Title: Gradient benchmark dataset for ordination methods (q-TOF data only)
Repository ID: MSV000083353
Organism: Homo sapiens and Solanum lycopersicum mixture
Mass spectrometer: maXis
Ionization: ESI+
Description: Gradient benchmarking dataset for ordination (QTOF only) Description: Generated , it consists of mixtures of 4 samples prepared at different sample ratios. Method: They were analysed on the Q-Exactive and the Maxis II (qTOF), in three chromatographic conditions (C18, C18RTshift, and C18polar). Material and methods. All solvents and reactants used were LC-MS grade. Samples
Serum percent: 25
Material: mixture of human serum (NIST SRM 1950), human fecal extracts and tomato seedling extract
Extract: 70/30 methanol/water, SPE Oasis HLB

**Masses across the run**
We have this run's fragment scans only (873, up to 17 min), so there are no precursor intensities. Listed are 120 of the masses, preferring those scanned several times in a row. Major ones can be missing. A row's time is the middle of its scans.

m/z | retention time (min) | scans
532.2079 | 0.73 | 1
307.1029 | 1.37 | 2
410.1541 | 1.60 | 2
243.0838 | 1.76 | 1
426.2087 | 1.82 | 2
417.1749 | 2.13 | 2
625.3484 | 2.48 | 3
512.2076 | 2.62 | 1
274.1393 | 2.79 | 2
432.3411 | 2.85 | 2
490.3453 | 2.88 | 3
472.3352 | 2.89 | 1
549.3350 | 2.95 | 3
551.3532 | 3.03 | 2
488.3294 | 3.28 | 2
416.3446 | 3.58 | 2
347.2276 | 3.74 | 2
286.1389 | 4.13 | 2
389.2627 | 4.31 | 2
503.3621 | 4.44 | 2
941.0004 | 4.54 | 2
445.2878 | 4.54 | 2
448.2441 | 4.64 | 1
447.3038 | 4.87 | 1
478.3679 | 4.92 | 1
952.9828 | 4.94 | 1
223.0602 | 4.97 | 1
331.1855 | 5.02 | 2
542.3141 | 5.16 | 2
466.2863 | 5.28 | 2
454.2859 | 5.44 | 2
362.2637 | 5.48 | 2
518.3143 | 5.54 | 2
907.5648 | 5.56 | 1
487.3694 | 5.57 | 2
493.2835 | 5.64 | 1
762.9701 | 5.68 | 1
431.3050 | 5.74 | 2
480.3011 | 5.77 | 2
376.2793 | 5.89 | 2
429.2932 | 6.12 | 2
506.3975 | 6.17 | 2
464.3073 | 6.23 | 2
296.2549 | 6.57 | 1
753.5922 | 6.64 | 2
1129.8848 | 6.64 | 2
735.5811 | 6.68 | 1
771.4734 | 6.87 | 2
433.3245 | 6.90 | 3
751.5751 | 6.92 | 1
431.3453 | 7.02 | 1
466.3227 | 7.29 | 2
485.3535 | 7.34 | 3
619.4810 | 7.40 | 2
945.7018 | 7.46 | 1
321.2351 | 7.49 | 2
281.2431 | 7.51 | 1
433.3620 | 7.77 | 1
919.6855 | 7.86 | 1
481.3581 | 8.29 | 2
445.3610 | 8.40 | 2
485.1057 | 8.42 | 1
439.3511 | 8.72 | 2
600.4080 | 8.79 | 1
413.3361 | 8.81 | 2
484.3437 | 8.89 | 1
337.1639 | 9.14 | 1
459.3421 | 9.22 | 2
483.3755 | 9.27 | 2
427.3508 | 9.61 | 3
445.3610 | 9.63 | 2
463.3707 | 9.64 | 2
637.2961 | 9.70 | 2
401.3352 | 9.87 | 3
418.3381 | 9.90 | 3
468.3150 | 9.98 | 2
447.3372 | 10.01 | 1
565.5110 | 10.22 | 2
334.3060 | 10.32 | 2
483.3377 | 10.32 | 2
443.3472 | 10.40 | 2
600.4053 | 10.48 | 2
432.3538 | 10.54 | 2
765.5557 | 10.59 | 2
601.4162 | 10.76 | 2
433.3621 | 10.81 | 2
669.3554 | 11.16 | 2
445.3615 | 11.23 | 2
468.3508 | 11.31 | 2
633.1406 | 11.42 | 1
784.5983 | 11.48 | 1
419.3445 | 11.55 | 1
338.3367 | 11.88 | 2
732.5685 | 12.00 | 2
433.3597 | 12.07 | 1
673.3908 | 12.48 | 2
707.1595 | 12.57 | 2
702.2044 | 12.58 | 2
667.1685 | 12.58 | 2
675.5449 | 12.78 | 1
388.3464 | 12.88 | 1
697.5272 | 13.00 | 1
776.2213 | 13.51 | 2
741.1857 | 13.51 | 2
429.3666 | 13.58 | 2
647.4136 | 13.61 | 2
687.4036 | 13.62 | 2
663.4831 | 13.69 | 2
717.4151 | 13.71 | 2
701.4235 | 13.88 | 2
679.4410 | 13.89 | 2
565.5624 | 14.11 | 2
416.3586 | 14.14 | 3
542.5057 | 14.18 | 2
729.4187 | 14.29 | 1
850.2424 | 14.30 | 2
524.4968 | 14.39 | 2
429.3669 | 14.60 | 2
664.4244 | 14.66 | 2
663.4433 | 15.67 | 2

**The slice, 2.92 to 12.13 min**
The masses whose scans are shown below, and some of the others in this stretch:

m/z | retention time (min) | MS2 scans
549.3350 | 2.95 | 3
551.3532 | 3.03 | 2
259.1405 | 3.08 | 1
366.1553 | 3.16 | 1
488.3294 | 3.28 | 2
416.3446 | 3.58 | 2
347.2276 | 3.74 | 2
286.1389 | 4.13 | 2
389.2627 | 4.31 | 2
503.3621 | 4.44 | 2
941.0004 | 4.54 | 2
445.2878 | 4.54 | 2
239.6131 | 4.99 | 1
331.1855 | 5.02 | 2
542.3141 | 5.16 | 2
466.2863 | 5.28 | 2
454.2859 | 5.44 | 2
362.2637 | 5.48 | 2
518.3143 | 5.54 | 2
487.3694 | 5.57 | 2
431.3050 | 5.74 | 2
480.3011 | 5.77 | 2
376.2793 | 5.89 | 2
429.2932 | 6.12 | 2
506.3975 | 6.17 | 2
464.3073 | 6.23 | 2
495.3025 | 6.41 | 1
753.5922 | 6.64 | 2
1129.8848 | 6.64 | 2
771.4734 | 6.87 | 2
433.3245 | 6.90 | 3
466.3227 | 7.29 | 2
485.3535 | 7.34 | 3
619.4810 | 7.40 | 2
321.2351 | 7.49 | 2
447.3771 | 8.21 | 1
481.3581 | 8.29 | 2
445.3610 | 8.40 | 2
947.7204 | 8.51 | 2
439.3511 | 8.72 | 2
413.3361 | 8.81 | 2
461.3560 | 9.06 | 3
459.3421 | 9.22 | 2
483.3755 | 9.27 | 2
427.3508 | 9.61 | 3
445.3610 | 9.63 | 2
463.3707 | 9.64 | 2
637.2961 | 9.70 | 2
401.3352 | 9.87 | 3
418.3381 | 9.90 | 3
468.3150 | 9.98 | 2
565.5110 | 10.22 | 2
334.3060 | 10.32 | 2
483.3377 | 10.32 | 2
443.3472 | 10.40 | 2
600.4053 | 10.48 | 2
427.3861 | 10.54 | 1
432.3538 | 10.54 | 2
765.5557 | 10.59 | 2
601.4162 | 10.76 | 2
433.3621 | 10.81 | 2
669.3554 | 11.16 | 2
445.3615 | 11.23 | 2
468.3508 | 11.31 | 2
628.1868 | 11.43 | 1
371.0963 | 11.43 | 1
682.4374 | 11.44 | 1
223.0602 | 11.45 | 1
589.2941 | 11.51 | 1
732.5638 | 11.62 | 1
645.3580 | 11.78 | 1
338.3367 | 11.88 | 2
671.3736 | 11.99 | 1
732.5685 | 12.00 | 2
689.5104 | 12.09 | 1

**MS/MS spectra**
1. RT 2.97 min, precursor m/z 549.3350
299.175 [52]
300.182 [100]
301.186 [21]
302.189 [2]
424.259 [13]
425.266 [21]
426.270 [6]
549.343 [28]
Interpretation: Best ion formula, uncertain: C32H43N4O4+. What was isolated is the M+2 isotope of that ion. Estimated probability 0.57.

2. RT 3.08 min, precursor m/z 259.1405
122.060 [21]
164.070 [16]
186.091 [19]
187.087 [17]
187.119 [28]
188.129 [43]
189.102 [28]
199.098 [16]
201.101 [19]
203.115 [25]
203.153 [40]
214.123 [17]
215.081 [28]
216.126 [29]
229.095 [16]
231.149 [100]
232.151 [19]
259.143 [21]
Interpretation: Likely formula C15H18N2O2 ([M+H]+, ion C15H19N2O2+). Estimated probability 0.76.
Annotated peaks: 122.060 C7H8NO+ | 164.070 C9H10NO2+ (C6H9N lost) | 186.091 C12H12NO+ (C3H7NO lost) | 187.087 C11H11N2O+ (C4H8O lost) | 189.102 C11H13N2O+ (C4H6O lost) | 201.101 C12H13N2O+ (C3H6O lost) | 203.115 C12H15N2O+ (C3H4O lost) | 203.153 C13H19N2+ (C2O2 lost) | 214.123 C14H16NO+ (CH3NO lost) | 215.081 C12H11N2O2+ (C3H8 lost) | 229.095 C13H13N2O2+ (C2H6 lost) | 231.149 C14H19N2O+ (CO lost) | 259.143 C15H19N2O2+ precursor

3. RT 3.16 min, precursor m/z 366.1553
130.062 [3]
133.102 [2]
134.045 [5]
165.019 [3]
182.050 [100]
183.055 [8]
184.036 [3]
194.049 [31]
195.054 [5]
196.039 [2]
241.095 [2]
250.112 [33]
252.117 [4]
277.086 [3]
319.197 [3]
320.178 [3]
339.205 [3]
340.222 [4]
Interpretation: Likely formula C16H23N5O3S ([M+H]+, ion C16H24N5O3S+). Estimated probability 0.90. Likely class: Purine nucleosides.
Annotated peaks: 134.045 C5H4N5+ | 182.050 C6H8N5S+ | 194.049 C7H8N5S+ | 250.112 C11H16N5S+
Possible structures for C16H23N5O3S [M+H]+ (probability): CSc1nc(NCC=C(C)C)c2ncn(C3CC(O)C(CO)O3)c2n1 (in silico) (0.19) | not listed (0.81)

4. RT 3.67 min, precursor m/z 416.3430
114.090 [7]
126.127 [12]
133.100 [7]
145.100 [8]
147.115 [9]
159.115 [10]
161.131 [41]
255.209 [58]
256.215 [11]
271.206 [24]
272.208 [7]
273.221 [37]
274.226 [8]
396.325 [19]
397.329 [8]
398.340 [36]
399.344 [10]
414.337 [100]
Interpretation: Best ion formula, uncertain: C27H44NO2+. What was isolated is the M+2 isotope of that ion. Estimated probability 0.68.

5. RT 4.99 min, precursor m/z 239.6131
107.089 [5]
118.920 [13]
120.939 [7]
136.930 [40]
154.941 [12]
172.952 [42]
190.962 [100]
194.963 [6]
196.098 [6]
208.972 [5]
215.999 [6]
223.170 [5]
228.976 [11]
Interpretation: Reads as inorganic or metal-containing ion. Estimated probability 0.80.

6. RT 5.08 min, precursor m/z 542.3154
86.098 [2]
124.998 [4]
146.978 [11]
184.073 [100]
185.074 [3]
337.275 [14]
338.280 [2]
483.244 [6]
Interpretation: Best ion formula, uncertain: C26H50NNaO7P+. Estimated probability 0.87. Likely class: Glycerophospholipids.
Annotated peaks: 337.275 C21H37O3+ | 483.244 C23H41NaO7P+ (C3H9N lost)

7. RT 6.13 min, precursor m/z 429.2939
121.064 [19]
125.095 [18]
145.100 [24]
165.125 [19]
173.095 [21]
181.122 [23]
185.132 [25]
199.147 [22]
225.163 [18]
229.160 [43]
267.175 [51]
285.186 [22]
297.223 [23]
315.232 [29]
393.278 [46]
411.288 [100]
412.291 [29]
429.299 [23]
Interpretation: Likely formula C27H40O4 ([M+H]+, ion C27H41O4+). Estimated probability 0.89.
Annotated peaks: 121.064 C8H9O+ | 125.095 C8H13O+ | 145.100 C11H13+ | 173.095 C12H13O+ | 181.122 C11H17O2+ | 185.132 C14H17+ | 199.147 C15H19+ | 225.163 C17H21+ | 229.160 C16H21O+ | 267.175 C19H23O+ | 285.186 C19H25O2+ | 297.223 C21H29O+ | 315.232 C21H31O2+ | 393.278 C27H37O2+ (2 H2O lost) | 411.288 C27H39O3+ (H2O lost) | 429.299 C27H41O4+ precursor

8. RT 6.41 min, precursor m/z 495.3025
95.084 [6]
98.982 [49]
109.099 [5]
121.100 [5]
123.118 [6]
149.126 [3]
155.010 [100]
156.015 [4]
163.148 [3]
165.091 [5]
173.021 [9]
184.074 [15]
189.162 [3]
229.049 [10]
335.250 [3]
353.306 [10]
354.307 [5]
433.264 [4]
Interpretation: Likely formula C24H47O8P ([M+H]+, ion C24H48O8P+). Estimated probability 0.89.
Annotated peaks: 95.084 C7H11+ | 98.982 H4O4P+ | 121.100 C9H13+ | 123.118 C9H15+ | 155.010 C3H8O5P+ | 165.091 C10H13O2+ | 353.306 C22H41O3+

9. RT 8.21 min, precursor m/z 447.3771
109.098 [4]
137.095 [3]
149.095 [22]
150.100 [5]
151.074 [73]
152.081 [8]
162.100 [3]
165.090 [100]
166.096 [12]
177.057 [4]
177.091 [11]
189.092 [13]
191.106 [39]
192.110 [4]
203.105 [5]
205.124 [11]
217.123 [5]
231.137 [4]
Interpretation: Best ion formula, uncertain: C29H51O3+. Estimated probability 0.64.
Annotated peaks: 149.095 C10H13O+ | 151.074 C9H11O2+ | 165.090 C10H13O2+ | 177.091 C11H13O2+ | 189.092 C12H13O2+ | 191.106 C12H15O2+ | 203.105 C13H15O2+ | 205.124 C13H17O2+ | 217.123 C14H17O2+ | 231.137 C15H19O2+
Possible structures for C29H50O3 [M+H]+ (probability): Tocopherylquinone, CC1=C(C)C(=O)C(CCC(C)(O)CCCC(C)CCCC(C)CCCC(C)C)=C(C)C1=O (0.12) | 13-hydroxy-alpha-tocopherol, Cc1c(C)c2c(c(C)c1O)CCC(C)(CCCC(C)CCCC(C)CCCC(C)CO)O2 (0.09) | Cc1c(C)c2c(c(C)c1O)CCC(C)(CCCC(C)CC(O)CC(C)CCCC(C)C)O2 (0.08) | Cc1c(C)c2c(c(C)c1O)CCC(C)(CCCC(C)CCCC(C)CCCC(C)(C)O)O2 (0.05) | Cc1c(C)c2c(c(C)c1O)CC(O)C(C)(CCCC(C)CCCC(C)CCCC(C)C)O2 (in silico) (0.04) | not listed (0.62)

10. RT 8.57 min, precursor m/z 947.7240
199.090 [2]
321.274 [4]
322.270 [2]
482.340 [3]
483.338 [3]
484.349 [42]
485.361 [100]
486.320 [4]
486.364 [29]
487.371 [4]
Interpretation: Best ion formula, uncertain: C58H100NaO8+. Another ion of the same compound would help confirm this. Estimated probability 0.58.
Annotated peaks: 487.371 C29H52NaO4+

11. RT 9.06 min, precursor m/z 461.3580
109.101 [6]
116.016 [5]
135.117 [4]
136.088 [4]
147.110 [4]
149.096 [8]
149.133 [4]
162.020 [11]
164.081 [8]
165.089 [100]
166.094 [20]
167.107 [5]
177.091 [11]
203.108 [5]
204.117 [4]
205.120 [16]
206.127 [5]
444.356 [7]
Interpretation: Best ion formula, uncertain: C29H49O4+. This scan alone may not settle the call. Much of the strong signal is not assigned to this ion.

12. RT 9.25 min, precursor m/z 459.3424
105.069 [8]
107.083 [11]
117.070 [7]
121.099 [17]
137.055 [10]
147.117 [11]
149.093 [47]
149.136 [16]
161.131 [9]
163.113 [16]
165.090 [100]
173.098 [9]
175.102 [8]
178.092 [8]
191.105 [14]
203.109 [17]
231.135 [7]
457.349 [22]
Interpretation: Best ion formula, uncertain: C29H47O4+. Another ion of the same compound would help confirm this. Estimated probability 0.55.
Annotated peaks: 105.069 C8H9+ | 117.070 C9H9+ | 121.099 C9H13+ | 147.117 C11H15+ | 161.131 C12H17+ | 163.113 C11H15O+ | 165.090 C10H13O2+ | 173.098 C12H13O+ | 191.105 C12H15O2+

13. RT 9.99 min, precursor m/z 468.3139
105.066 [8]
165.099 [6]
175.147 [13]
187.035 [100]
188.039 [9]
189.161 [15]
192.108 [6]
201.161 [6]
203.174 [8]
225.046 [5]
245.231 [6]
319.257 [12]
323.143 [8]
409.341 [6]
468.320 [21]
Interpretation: A weak lead: FA 18:1 amide of tyrosine, C27H43NO4, [M+Na]+. Another ion of the same compound would help confirm this. Estimated probability 0.53.
Annotated peaks: 187.035 C9H8NaO3+ | 319.257 C19H36NaO2+

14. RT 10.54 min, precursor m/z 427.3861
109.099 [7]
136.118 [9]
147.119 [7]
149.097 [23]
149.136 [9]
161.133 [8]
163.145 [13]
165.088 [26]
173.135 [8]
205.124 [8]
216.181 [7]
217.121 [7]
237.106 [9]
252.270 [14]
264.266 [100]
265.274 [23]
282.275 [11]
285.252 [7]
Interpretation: A weak lead: Cer 25:2;O2, C25H47NO3, [M+NH4]+. Estimated probability 0.56.
Annotated peaks: 149.097 C10H13O+ | 161.133 C12H17+ | 163.145 C7H19N2O2+ | 205.124 C13H17O2+ | 252.270 C17H34N+ | 264.266 C18H34N+ | 285.252 C16H33N2O2+

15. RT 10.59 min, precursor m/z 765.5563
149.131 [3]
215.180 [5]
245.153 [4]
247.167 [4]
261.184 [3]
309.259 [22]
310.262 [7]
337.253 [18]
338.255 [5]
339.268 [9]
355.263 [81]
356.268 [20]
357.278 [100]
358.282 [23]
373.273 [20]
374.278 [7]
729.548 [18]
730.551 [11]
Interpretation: Best ion formula, uncertain: C48H77O7+. Estimated probability 0.51.
Annotated peaks: 215.180 C16H23+ | 245.153 C16H21O2+ | 309.259 C23H33+ | 337.253 C24H33O+ | 339.268 C24H35O+ | 355.263 C24H35O2+ | 357.278 C24H37O2+ | 373.273 C24H37O3+ | 729.548 C48H73O5+ (2 H2O lost)
Possible structures for C48H76O7 [M+H]+ (probability): CC(CCC(=O)OC1CCC2(C)C(CCC3C2CC(O)C2(C)C(C(C)CCC(=O)O)CCC32)C1)C1CCC2C3CCC4CC(O)CCC4(C)C3CC(=O)C12C (0.15) | not listed (0.85)

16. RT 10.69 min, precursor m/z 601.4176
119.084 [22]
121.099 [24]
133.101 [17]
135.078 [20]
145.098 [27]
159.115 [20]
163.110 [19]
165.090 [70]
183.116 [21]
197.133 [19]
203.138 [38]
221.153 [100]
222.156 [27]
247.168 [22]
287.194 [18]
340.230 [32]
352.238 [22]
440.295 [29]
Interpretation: Best ion formula, uncertain: C40H57O4+. Estimated probability 0.79.
Annotated peaks: 119.084 C9H11+ | 133.101 C10H13+ | 163.110 C11H15O+ | 165.090 C10H13O2+ | 183.116 C14H15+ | 197.133 C15H17+ | 221.153 C14H21O2+ | 247.168 C16H23O2+

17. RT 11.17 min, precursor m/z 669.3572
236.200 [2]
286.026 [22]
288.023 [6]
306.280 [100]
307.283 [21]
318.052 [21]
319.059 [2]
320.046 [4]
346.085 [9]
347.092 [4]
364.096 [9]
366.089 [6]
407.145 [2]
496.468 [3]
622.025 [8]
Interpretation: Best ion formula, uncertain: C38H54ClN2O6+. Estimated probability 0.65.
Annotated peaks: 306.280 C20H36NO+
Possible structures for C38H53ClN2O6 [M+H]+ (probability): CCCCCC=CCC=CCCCCCCCC(=O)NCCOCc1nc(C)c(C(=O)OC)c(-c2ccccc2Cl)c1C(=O)OCC (in silico) (0.18) | not listed (0.82)

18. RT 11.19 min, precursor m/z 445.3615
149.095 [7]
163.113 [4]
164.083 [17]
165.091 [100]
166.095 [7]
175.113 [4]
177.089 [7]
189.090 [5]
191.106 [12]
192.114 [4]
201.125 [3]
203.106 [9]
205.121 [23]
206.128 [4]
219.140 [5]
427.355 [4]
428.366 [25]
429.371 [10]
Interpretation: Likely formula C29H48O3 ([M+H]+, ion C29H49O3+). Estimated probability 0.85. Likely class: Prenol lipids.
Annotated peaks: 149.095 C10H13O+ | 165.091 C10H13O2+ | 177.089 C11H13O2+ | 189.090 C12H13O2+ | 191.106 C12H15O2+ | 203.106 C13H15O2+ | 205.121 C13H17O2+ | 219.140 C14H19O2+
Possible structures for C29H48O3 [M+H]+ (probability): Cc1c(C)c2c(c(C)c1O)CC(=O)C(C)(CCCC(C)CCCC(C)CCCC(C)C)O2 (0.17) | Cc1c(C)c2c(c(C)c1O)CCC(C)(CCCC(C)CCCC(C)CCCC1(C)CO1)O2 (in silico) (0.06) | not listed (0.77)

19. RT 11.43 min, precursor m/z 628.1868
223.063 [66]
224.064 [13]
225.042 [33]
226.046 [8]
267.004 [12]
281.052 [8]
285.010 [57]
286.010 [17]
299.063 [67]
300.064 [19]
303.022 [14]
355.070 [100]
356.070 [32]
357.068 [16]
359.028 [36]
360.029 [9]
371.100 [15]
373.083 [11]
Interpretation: Reads as siloxane background ion. Estimated probability 0.95.

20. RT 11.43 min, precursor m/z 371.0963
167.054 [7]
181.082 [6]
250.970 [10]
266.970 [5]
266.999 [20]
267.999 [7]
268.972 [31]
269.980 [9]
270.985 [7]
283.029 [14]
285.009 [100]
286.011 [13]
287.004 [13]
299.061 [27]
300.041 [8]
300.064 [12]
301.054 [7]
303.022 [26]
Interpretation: Reads as siloxane background ion. Estimated probability 0.95.

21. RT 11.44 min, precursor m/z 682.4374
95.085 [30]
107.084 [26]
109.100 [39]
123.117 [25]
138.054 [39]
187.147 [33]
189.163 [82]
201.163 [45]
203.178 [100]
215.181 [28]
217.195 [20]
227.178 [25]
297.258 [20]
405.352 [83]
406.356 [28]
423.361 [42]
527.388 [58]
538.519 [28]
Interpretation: [M+H]+ of C44H59NO5; a weak lead is 7-Epizucchini factor A, CC1(COC(=O)c2ccccc2)CCC2(C)CCC3(C)C4=C(CCC3(C)C2C1)C1(C)CCC(OC(=O)c2ccc(N)cc2)C(C)(C)C1CC4O or something close to it. Estimated probability 0.51.
Annotated peaks: 95.085 C7H11+ | 107.084 C8H11+ | 109.100 C8H13+ | 123.117 C9H15+ | 138.054 C7H8NO2+ | 187.147 C14H19+ | 189.163 C14H21+ | 201.163 C15H21+ | 203.178 C15H23+ | 215.181 C16H23+ | 217.195 C16H25+ | 227.178 C17H23+ | 297.258 C22H33+ | 405.352 C30H45+ | 423.361 C30H47O+ | 527.388 C37H51O2+
Possible structures for C44H59NO5 [M+H]+ (probability): 7-Epizucchini factor A, CC1(COC(=O)c2ccccc2)CCC2(C)CCC3(C)C4=C(CCC3(C)C2C1)C1(C)CCC(OC(=O)c2ccc(N)cc2)C(C)(C)C1CC4O (0.24) | not listed (0.76)

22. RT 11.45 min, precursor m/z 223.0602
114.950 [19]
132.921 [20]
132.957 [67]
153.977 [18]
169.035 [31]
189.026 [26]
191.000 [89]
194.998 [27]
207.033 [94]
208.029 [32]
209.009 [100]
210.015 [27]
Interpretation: Best ion formula, uncertain: C11H11O5+. May be an in-source fragment. Much of the strong signal is not assigned to this ion.

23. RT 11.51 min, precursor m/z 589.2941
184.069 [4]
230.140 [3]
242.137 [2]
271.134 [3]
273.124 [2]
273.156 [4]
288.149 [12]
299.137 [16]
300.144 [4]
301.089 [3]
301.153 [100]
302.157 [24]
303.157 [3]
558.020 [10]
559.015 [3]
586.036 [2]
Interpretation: Likely formula C33H40N4O6 ([M+H]+, ion C33H41N4O6+). Estimated probability 0.77. Likely class: Tetrapyrroles and derivatives.
Annotated peaks: 288.149 C19H18N3+
Possible structures for C33H40N4O6 [M+H]+ (probability): CCC1=C(C)C(=Cc2[nH]c(Cc3[nH]c(C=C4NC(=O)C(CC)=C4C)c(C)c3CCC(=O)O)c(CCC(=O)O)c2C)NC1=O (0.25) | CCC1=C(C)C(=Cc2[nH]c(Cc3[nH]c(C=C4NC(=O)C(C)=C4CC)c(C)c3CCC(=O)O)c(CCC(=O)O)c2C)NC1=O (0.20) | CCC1=C(C)C(=O)N=C1Cc1[nH]c(Cc2[nH]c(CC3=NC(=O)C(C)=C3CC)c(C)c2CCC(=O)O)c(CCC(=O)O)c1C (0.06) | CCC1=C(C)C(=O)NC1=Cc1[nH]c(Cc2[nH]c(CC3=NC(=O)C(C)=C3CC)c(CCC(=O)O)c2C)c(C)c1CCC(=O)O (0.04) | not listed (0.45)

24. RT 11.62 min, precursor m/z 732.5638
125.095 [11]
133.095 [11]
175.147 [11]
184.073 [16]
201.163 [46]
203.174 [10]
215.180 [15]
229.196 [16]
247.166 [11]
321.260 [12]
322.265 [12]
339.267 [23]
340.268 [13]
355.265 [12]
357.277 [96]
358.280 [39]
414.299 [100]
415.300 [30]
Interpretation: Best ion formula, uncertain: C40H78NO10+. This scan alone may not settle the call. Estimated probability 0.78.
Annotated peaks: 125.095 C8H13O+ | 175.147 C13H19+ | 201.163 C15H21+ | 215.180 C16H23+ | 229.196 C17H25+ | 247.166 C16H23O2+ | 339.267 C24H35O+ | 355.265 C24H35O2+ | 357.277 C24H37O2+

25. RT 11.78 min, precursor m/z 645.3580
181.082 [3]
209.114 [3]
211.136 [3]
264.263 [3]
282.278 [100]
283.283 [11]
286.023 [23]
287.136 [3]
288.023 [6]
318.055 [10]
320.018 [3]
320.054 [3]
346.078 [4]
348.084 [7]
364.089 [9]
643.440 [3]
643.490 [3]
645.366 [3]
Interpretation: Likely formula C36H53ClN2O6 ([M+H]+, ion C36H54ClN2O6+). Estimated probability 0.83.
Annotated peaks: 282.278 C18H36NO+ | 645.366 C36H54ClN2O6+ precursor
Possible structures for C36H53ClN2O6 [M+H]+ (probability): CCCCCCCCCCCCCCCC(=O)NCCOCc1nc(C)c(C(=O)OC)c(-c2ccccc2Cl)c1C(=O)OCC (in silico) (0.23) | not listed (0.77)

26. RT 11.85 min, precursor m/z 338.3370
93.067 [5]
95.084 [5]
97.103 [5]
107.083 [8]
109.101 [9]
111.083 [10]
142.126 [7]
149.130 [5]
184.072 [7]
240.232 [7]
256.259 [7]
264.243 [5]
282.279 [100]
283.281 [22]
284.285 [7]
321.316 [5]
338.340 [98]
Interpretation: Best ion formula, uncertain: C22H44NO+. Estimated probability 0.74.
Annotated peaks: 95.084 C7H11+ | 97.103 C7H13+ | 109.101 C8H13+ | 240.232 C15H30NO+ (C7H14 lost) | 282.279 C18H36NO+ (C4H8 lost) | 321.316 C22H41O+ (NH3 lost) | 338.340 C22H44NO+ precursor

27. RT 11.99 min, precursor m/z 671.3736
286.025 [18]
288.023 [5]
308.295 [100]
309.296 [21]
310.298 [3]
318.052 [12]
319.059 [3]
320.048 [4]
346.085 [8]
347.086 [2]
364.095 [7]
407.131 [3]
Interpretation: Best ion formula, uncertain: C38H56ClN2O6+. Estimated probability 0.57.
Annotated peaks: 308.295 C20H38NO+
Possible structures for C38H55ClN2O6 [M+H]+ (probability): CCCCCCCCC=CCCCCCCCC(=O)NCCOCc1nc(C)c(C(=O)OC)c(-c2ccccc2Cl)c1C(=O)OCC (in silico) (0.21) | not listed (0.79)

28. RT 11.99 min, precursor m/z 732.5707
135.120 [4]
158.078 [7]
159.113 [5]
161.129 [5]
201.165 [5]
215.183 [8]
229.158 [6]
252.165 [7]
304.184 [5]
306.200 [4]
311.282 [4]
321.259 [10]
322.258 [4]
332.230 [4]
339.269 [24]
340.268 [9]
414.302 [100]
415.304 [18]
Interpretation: Likely formula C44H77NO7 ([M+H]+, ion C44H78NO7+). Estimated probability 0.84.
Annotated peaks: 201.165 C15H21+ | 229.158 C16H21O+ | 321.259 C24H33+ | 322.258 C16H36NO5+ | 339.269 C24H35O+ | 414.302 C26H40NO3+
Possible structures for C44H77NO7 [M+H]+ (probability): CCCCCCC(O)CCCCCCCCCCC(=O)OC1CCC2(C)C(CCC3C2CC(O)C2(C)C(C(C)CCC(=O)NCC(=O)O)CCC32)C1 (in silico) (0.16) | not listed (0.84)

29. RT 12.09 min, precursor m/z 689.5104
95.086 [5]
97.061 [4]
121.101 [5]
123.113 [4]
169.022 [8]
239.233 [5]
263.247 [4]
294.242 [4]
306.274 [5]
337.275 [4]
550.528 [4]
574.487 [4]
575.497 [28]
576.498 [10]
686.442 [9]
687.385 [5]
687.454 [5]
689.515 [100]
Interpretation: [M+H]+ of C38H73O8P; a weak lead is CCCCCCCCC=CCCCCCCCC(=O)OC(COC(=O)CCCCCCCCCCCCCCC)COP(=O)(O)OC or something close to it. Estimated probability 0.66.
Annotated peaks: 95.086 C7H11+ | 121.101 C9H13+ | 337.275 C21H37O3+ | 689.515 C38H74O8P+ precursor
Possible structures for C38H73O8P [M+H]+ (probability): CCCCCCCCC=CCCCCCCCC(=O)OC(COC(=O)CCCCCCCCCCCCCCC)COP(=O)(O)OC (0.47) | CCCCCCCCC=CCCCCCCCCCC(=O)OC(COC(=O)CCCCCCCCCCCCC)COP(=O)(O)OC (0.05) | CCCC=CCCCCCCCC(=O)OC(COC(=O)CCCCCCCCCCCCCCCCCCCC)COP(=O)(O)OC (0.05) | CCCC=CCCCCCCCC(=O)OC(COC(=O)CCCCCCCCCCCCCCCCCCC)COP(=O)(O)OCC (0.04) | not listed (0.39)

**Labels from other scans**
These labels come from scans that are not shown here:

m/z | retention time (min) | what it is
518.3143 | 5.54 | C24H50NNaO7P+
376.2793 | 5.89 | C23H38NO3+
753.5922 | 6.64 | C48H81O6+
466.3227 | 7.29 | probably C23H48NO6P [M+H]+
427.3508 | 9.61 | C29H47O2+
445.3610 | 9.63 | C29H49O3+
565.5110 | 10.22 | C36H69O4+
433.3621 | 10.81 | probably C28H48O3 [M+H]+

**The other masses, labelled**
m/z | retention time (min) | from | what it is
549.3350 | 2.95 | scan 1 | perhaps an isotope peak of C32H43N4O4+
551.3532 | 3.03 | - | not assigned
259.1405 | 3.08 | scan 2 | probably C15H18N2O2 [M+H]+
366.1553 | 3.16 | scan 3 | probably C16H23N5O3S [M+H]+
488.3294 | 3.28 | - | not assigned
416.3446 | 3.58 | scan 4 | perhaps an isotope peak of C27H44NO2+
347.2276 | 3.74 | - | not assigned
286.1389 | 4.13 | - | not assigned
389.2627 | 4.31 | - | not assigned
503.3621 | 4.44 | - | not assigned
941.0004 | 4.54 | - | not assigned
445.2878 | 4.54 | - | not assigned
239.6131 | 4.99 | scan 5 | probably an inorganic or metal-containing ion
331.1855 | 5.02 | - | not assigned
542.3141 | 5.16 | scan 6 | tentatively C26H50NNaO7P+
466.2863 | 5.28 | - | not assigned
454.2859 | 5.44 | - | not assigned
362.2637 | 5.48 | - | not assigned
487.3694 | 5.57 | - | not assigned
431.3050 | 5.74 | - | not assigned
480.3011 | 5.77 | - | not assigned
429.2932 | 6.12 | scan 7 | probably C27H40O4 [M+H]+
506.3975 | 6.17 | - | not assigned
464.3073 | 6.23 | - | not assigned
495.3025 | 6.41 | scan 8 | probably C24H47O8P [M+H]+
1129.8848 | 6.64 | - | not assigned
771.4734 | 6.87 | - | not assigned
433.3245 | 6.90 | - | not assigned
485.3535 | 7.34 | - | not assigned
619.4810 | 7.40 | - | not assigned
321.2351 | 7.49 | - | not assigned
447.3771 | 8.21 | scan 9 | tentatively C29H51O3+
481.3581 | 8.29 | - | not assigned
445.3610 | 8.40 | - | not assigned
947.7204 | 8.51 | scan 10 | tentatively C58H100NaO8+
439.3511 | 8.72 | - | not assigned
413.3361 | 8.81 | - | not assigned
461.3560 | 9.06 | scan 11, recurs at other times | tentatively C29H49O4+ (the spectrum may be mixed) (perhaps background, or a peak's tail)
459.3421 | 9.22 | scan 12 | tentatively C29H47O4+
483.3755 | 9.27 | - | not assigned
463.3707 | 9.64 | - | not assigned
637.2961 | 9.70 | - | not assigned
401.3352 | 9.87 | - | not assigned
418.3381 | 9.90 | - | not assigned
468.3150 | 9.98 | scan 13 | tentatively FA 18:1 amide of tyrosine, C27H43NO4 [M+Na]+
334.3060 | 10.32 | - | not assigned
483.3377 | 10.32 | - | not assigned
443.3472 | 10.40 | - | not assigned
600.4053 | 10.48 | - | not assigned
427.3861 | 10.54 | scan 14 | tentatively Cer 25:2;O2, C25H47NO3 [M+NH4]+
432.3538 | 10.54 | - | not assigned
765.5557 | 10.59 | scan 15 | tentatively C48H77O7+
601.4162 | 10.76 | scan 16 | tentatively C40H57O4+
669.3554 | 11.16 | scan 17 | tentatively C38H54ClN2O6+
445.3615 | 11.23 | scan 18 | probably C29H48O3 [M+H]+
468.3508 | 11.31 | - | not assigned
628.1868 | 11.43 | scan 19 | probably a siloxane background ion
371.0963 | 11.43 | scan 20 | probably a siloxane background ion
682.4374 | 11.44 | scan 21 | tentatively 7-Epizucchini factor A or an isomer, C44H59NO5 [M+H]+
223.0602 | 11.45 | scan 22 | tentatively C11H11O5+ (the spectrum may be mixed)
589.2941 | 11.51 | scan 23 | probably C33H40N4O6 [M+H]+
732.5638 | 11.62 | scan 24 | tentatively C40H78NO10+
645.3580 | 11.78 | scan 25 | probably C36H53ClN2O6 [M+H]+
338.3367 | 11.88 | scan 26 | tentatively C22H44NO+
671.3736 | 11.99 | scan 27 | tentatively C38H56ClN2O6+
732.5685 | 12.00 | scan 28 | probably C44H77NO7 [M+H]+
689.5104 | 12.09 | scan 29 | tentatively CCCCCCCCC=CCCCCCCCC(=O)OC(COC(=O)CCCCCCCCCCCCCCC)COP(=O)(O)OC or an isomer, C38H73O8P [M+H]+